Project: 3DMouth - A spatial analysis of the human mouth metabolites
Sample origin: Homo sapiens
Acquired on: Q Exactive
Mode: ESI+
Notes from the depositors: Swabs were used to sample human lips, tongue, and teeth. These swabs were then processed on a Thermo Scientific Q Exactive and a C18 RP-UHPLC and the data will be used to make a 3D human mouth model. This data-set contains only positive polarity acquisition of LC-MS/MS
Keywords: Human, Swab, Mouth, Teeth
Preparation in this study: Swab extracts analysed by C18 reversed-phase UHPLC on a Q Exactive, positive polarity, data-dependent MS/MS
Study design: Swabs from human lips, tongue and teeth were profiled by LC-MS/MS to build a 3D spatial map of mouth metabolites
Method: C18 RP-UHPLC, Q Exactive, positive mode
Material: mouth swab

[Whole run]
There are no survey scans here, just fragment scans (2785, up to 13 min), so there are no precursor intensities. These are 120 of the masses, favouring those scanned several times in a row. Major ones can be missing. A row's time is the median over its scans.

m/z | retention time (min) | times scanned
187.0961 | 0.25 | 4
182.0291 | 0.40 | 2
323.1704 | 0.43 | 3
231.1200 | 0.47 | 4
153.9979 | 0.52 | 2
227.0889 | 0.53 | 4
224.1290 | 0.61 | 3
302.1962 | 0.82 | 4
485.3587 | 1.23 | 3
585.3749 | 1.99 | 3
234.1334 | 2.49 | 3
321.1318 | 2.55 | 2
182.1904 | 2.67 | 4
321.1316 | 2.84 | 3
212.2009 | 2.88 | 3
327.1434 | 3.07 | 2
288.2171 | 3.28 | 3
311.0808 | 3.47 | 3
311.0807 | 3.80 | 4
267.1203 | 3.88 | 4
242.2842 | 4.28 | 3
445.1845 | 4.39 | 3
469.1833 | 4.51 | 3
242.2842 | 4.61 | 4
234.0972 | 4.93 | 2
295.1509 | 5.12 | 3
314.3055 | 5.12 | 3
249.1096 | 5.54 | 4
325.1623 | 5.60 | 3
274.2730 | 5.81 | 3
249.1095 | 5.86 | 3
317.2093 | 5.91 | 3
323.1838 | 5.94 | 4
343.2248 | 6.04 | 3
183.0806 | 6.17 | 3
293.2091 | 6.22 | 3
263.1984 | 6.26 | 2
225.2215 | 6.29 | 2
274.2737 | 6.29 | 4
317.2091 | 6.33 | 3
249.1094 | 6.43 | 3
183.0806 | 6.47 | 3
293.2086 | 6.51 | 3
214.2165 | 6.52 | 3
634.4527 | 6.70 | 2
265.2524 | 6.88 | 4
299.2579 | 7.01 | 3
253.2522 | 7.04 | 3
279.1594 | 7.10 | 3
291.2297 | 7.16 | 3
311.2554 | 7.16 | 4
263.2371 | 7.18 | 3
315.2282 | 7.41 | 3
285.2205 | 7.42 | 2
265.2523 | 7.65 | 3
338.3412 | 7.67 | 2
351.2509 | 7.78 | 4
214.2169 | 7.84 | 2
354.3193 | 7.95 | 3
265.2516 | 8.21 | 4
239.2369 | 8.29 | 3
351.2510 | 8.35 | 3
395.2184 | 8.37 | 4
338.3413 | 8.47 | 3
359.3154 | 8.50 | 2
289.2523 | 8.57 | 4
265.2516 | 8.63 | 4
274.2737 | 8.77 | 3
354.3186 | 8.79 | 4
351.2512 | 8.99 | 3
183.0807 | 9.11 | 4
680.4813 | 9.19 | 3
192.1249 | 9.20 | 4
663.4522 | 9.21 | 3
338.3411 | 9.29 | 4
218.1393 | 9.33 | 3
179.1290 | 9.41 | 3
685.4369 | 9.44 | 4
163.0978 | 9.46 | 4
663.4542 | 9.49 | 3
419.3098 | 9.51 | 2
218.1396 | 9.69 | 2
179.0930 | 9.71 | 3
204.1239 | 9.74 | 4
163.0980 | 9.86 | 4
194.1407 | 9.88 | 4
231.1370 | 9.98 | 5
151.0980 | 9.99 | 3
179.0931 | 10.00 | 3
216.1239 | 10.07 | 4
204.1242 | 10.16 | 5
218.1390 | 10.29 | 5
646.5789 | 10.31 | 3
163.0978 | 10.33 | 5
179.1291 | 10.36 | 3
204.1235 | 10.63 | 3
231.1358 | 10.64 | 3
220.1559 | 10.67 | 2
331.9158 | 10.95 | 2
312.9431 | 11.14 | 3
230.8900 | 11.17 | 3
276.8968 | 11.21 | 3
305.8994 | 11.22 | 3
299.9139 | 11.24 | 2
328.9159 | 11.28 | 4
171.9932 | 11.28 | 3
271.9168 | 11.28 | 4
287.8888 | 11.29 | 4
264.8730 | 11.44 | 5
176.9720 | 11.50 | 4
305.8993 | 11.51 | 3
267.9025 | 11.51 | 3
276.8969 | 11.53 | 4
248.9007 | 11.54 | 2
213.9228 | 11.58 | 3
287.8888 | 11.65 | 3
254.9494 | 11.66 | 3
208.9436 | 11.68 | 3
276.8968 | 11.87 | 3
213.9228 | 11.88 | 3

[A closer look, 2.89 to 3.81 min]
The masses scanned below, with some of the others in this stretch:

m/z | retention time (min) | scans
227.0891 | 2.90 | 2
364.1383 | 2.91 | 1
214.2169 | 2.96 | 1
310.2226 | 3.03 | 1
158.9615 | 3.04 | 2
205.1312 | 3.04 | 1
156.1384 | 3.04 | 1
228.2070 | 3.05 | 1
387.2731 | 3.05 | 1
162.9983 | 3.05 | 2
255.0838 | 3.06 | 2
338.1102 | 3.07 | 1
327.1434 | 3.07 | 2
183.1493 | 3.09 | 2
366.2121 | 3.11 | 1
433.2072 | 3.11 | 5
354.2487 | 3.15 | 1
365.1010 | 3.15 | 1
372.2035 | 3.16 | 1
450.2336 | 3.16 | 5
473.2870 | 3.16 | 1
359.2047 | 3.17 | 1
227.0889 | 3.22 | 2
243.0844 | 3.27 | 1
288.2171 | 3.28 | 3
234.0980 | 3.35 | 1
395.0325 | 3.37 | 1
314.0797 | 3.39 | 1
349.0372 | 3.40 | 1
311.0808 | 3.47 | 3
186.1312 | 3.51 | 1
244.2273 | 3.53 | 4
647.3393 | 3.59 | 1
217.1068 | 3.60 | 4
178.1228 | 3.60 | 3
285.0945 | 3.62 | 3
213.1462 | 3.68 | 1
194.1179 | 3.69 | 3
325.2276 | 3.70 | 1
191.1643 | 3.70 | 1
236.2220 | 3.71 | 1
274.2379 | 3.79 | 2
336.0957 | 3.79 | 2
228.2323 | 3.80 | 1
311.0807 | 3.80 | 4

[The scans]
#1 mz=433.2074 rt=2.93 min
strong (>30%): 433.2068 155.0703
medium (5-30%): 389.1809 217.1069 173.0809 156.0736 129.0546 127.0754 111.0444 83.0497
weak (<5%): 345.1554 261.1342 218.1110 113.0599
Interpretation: Tentatively 1,4,7,14,17,20-hexaoxacyclohexacosane-8,13,21,26-tetrone, O=C1CCCCC(=O)OCCOCCOC(=O)CCCCC(=O)OCCOCCO1 (C20H32O10, [M+H]+). (p = 0.67).
Candidates for C20H32O10 [M+H]+, with the chance of each: 1,4,7,14,17,20-hexaoxacyclohexacosane-8,13,21,26-tetrone, O=C1CCCCC(=O)OCCOCCOC(=O)CCCCC(=O)OCCOCCO1 (0.67) | other (0.33)
Peak formulas, by exact mass: 433.2068: C20H33O10+ precursor | 389.1809: C18H29O9+ | 217.1069: C10H17O5+ | 173.0809: C8H13O4+ | 155.0703: C8H11O3+ | 129.0546: C6H9O3+ | 127.0754: C7H11O2+ | 111.0444: C6H7O2+ | 83.0497: C5H7O+

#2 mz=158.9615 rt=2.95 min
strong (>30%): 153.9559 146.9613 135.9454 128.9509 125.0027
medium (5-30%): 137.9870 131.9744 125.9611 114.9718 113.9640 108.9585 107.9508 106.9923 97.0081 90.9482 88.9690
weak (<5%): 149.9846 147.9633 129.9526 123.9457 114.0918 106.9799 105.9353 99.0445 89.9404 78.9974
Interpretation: Likely salt cluster ion. (p = 0.80)

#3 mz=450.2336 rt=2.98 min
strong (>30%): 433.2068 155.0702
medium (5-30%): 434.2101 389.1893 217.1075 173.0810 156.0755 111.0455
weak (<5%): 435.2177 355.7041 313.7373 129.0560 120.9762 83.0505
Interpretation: Likely 1,4,7,14,17,20-hexaoxacyclohexacosane-8,13,21,26-tetrone, O=C1CCCCC(=O)OCCOCCOC(=O)CCCCC(=O)OCCOCCO1 (C20H32O10, [M+NH4]+). (p = 0.73). Likely class: Carboxylic acids and derivatives.
Candidates for C20H32O10 [M+NH4]+, with the chance of each: 1,4,7,14,17,20-hexaoxacyclohexacosane-8,13,21,26-tetrone, O=C1CCCCC(=O)OCCOCCOC(=O)CCCCC(=O)OCCOCCO1 (0.73) | other (0.27)
Peak formulas, by exact mass: 433.2068: C20H33O10+ | 217.1075: C10H17O5+ | 173.0810: C8H13O4+ | 155.0702: C8H11O3+ | 111.0455: C6H7O2+

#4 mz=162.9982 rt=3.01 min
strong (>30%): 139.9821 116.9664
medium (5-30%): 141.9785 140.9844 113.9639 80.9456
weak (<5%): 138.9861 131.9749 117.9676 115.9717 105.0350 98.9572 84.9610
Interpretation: Likely inorganic or metal-containing ion. (p = 0.80)

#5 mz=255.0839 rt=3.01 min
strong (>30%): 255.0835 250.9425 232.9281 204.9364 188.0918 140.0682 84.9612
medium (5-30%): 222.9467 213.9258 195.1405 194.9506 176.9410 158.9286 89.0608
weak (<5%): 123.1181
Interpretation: Low-mass fragments fit 89.0608 C4H9O2+.

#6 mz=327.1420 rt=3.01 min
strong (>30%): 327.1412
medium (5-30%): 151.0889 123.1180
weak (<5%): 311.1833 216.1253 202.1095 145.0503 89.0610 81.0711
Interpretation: Composition C14H24NaO7+; not identified further. This ion alone may not settle the call.

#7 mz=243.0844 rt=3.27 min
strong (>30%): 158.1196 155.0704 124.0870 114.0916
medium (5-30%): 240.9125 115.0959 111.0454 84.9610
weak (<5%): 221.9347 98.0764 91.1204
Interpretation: Not annotated.

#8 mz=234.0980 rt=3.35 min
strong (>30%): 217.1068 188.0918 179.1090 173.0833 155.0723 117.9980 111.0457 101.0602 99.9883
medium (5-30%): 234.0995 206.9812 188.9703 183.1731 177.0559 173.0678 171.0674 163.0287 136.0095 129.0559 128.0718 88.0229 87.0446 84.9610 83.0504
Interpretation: Tentative composition C9H16NO6+. This spectrum alone may not be enough to confirm it. Some main peaks are unassigned, so the spectrum may be mixed.

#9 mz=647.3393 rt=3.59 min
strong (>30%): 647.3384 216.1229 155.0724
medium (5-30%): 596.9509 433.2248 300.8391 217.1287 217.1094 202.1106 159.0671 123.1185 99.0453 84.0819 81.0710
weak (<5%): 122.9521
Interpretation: Low-mass fragments fit 123.1185 C9H15+, 99.0453 C5H7O2+, 84.0819 C5H10N+, 81.0710 C6H9+.

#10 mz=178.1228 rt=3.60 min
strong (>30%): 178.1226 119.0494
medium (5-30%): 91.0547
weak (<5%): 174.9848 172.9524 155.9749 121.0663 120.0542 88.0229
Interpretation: Composition C11H16NO+; not identified further. (p = 1.00).
Peak formulas, by exact mass: 178.1226: C11H16NO+ precursor | 121.0663: C8H9O+ | 119.0494: C8H7O+ | 91.0547: C7H7+

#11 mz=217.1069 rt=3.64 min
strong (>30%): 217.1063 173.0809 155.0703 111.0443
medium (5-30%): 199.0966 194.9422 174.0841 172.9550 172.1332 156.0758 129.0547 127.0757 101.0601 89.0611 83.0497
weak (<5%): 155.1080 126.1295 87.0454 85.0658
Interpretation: Composition C10H17O5+; not identified further. (p = 0.99).
Peak formulas, by exact mass: 217.1063: C10H17O5+ precursor | 199.0966: C10H15O4+ | 173.0809: C8H13O4+ | 155.0703: C8H11O3+ | 129.0547: C6H9O3+ | 127.0757: C7H11O2+ | 111.0443: C6H7O2+ | 101.0601: C5H9O2+ | 89.0611: C4H9O2+ | 83.0497: C5H7O+

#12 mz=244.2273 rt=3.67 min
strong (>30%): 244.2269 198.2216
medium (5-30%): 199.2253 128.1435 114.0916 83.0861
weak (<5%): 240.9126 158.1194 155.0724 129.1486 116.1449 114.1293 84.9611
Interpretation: C14H30NO2+; most likely C14H29NO2 as [M+H]+. No structure assigned. (p = 0.99). Likely class: Carboxylic acids and derivatives.
Peak formulas, by exact mass: 244.2269: C14H30NO2+ precursor | 198.2216: C13H28N+ | 158.1194: C8H16NO2+ | 128.1435: C8H18N+ | 116.1449: C7H18N+ | 114.1293: C7H16N+ | 114.0916: C6H12NO+ | 83.0861: C6H11+

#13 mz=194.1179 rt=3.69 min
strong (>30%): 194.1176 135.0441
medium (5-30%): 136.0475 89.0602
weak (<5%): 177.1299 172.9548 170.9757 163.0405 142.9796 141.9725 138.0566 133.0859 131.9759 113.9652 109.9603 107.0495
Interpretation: Composition C11H16NO2+; not identified further. (p = 0.99).
Peak formulas, by exact mass: 194.1176: C11H16NO2+ precursor | 135.0441: C8H7O2+ | 107.0495: C7H7O+

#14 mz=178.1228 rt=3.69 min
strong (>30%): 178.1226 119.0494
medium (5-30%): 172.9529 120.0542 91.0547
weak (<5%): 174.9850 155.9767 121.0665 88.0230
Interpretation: Composition C11H16NO+; not identified further. (p = 1.00).
Peak formulas, by exact mass: 178.1226: C11H16NO+ precursor | 121.0665: C8H9O+ | 119.0494: C8H7O+ | 91.0547: C7H7+

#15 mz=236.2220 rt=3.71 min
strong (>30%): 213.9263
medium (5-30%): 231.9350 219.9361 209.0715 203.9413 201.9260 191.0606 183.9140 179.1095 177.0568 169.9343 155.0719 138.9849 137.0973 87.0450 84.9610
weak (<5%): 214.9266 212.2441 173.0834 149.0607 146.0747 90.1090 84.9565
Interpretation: Unknown.

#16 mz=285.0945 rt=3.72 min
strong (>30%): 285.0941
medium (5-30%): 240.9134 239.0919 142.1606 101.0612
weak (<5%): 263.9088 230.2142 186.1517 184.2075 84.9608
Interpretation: Tentative composition C11H18NaO7+. This ion alone may not settle the call.

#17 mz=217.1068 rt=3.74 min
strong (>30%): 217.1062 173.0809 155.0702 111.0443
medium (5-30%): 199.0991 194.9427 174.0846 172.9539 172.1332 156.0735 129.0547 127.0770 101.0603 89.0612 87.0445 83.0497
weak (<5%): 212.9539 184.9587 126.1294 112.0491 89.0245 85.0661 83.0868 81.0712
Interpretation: Composition C10H17O5+; not identified further. (p = 0.99).
Peak formulas, by exact mass: 217.1062: C10H17O5+ precursor | 173.0809: C8H13O4+ | 155.0702: C8H11O3+ | 129.0547: C6H9O3+ | 127.0770: C7H11O2+ | 111.0443: C6H7O2+ | 101.0603: C5H9O2+ | 89.0612: C4H9O2+ | 87.0445: C4H7O2+ | 85.0661: C5H9O+ | 83.0868: C6H11+ | 83.0497: C5H7O+ | 81.0712: C6H9+

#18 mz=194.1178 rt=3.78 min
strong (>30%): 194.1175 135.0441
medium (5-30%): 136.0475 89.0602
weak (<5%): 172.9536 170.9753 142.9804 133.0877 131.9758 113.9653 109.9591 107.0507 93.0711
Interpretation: Composition C11H16NO2+; not identified further. (p = 0.99).
Peak formulas, by exact mass: 194.1175: C11H16NO2+ precursor | 135.0441: C8H7O2+ | 107.0507: C7H7O+

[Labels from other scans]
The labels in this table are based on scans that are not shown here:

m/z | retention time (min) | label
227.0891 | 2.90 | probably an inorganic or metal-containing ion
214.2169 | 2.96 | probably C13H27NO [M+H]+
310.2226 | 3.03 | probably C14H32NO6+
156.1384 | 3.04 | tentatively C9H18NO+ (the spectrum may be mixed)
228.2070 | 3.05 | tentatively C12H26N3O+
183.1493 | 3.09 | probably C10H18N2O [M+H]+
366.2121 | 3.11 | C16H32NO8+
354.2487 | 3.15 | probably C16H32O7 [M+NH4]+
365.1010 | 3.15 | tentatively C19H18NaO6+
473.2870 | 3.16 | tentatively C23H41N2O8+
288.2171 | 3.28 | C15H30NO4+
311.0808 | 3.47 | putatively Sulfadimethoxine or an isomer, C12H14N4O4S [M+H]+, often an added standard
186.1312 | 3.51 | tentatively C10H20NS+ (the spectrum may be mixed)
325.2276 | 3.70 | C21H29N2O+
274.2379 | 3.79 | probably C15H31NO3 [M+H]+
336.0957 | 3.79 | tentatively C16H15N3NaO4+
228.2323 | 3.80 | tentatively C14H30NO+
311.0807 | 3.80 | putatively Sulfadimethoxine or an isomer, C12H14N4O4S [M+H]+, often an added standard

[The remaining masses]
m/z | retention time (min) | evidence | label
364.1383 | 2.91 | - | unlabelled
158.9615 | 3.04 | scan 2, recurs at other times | probably a salt cluster ion (perhaps background, or a peak's tail)
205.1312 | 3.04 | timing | probably [M+Na]+ of the molecule that gives 183.1493 (C10H18N2O)
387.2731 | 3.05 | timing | probably [2M+Na]+ of the molecule that gives 183.1493 (C10H18N2O)
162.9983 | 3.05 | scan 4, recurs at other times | probably an inorganic or metal-containing ion (perhaps background, or a peak's tail)
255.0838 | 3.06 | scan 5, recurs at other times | unlabelled (perhaps background, or a peak's tail)
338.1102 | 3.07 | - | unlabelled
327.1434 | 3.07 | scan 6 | probably C14H24NaO7+
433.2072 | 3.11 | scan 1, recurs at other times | tentatively 1,4,7,14,17,20-hexaoxacyclohexacosane-8,13,21,26-tetrone, C20H32O10 [M+H]+, usually a lab contaminant (perhaps background, or a peak's tail)
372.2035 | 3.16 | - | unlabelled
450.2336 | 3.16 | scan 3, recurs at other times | likely 1,4,7,14,17,20-hexaoxacyclohexacosane-8,13,21,26-tetrone, C20H32O10 [M+NH4]+, usually a lab contaminant (perhaps background, or a peak's tail)
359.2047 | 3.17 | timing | probably [M+Na]+ of the molecule that gives 354.2487 (C16H32O7)
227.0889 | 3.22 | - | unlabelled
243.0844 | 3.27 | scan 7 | unlabelled
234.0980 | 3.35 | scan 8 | tentatively C9H16NO6+ (the spectrum may be mixed)
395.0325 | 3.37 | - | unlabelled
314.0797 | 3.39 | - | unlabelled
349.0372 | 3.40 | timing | probably [M+K]+ of the molecule that gives 311.0808 (putatively Sulfadimethoxine or an isomer), often an added standard
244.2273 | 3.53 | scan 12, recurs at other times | probably C14H29NO2 [M+H]+ (perhaps background, or a peak's tail)
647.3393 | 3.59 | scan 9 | unlabelled
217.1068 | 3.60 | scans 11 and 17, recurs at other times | C10H17O5+ (perhaps background, or a peak's tail)
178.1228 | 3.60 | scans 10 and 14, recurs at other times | C11H16NO+ (perhaps background, or a peak's tail)
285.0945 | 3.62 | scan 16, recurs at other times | tentatively C11H18NaO7+ (perhaps background, or a peak's tail)
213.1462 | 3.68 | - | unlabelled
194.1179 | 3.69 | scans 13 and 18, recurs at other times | C11H16NO2+ (perhaps background, or a peak's tail)
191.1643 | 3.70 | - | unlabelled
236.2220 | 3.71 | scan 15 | unlabelled

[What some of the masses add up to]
- At 3.09 min, 3 masses probably come from one molecule, C10H18N2O: 183.1493 [M+H]+, 205.1312 [M+Na]+ and 387.2731 [2M+Na]+.
- At 3.15 min, 2 masses probably come from one molecule, C16H32O7: 354.2487 [M+NH4]+ and 359.2047 [M+Na]+.
- At 3.47 min, 2 masses probably come from one molecule, putatively Sulfadimethoxine or an isomer (C12H14N4O4S), often an added standard: 311.0808 [M+H]+ and 349.0372 [M+K]+.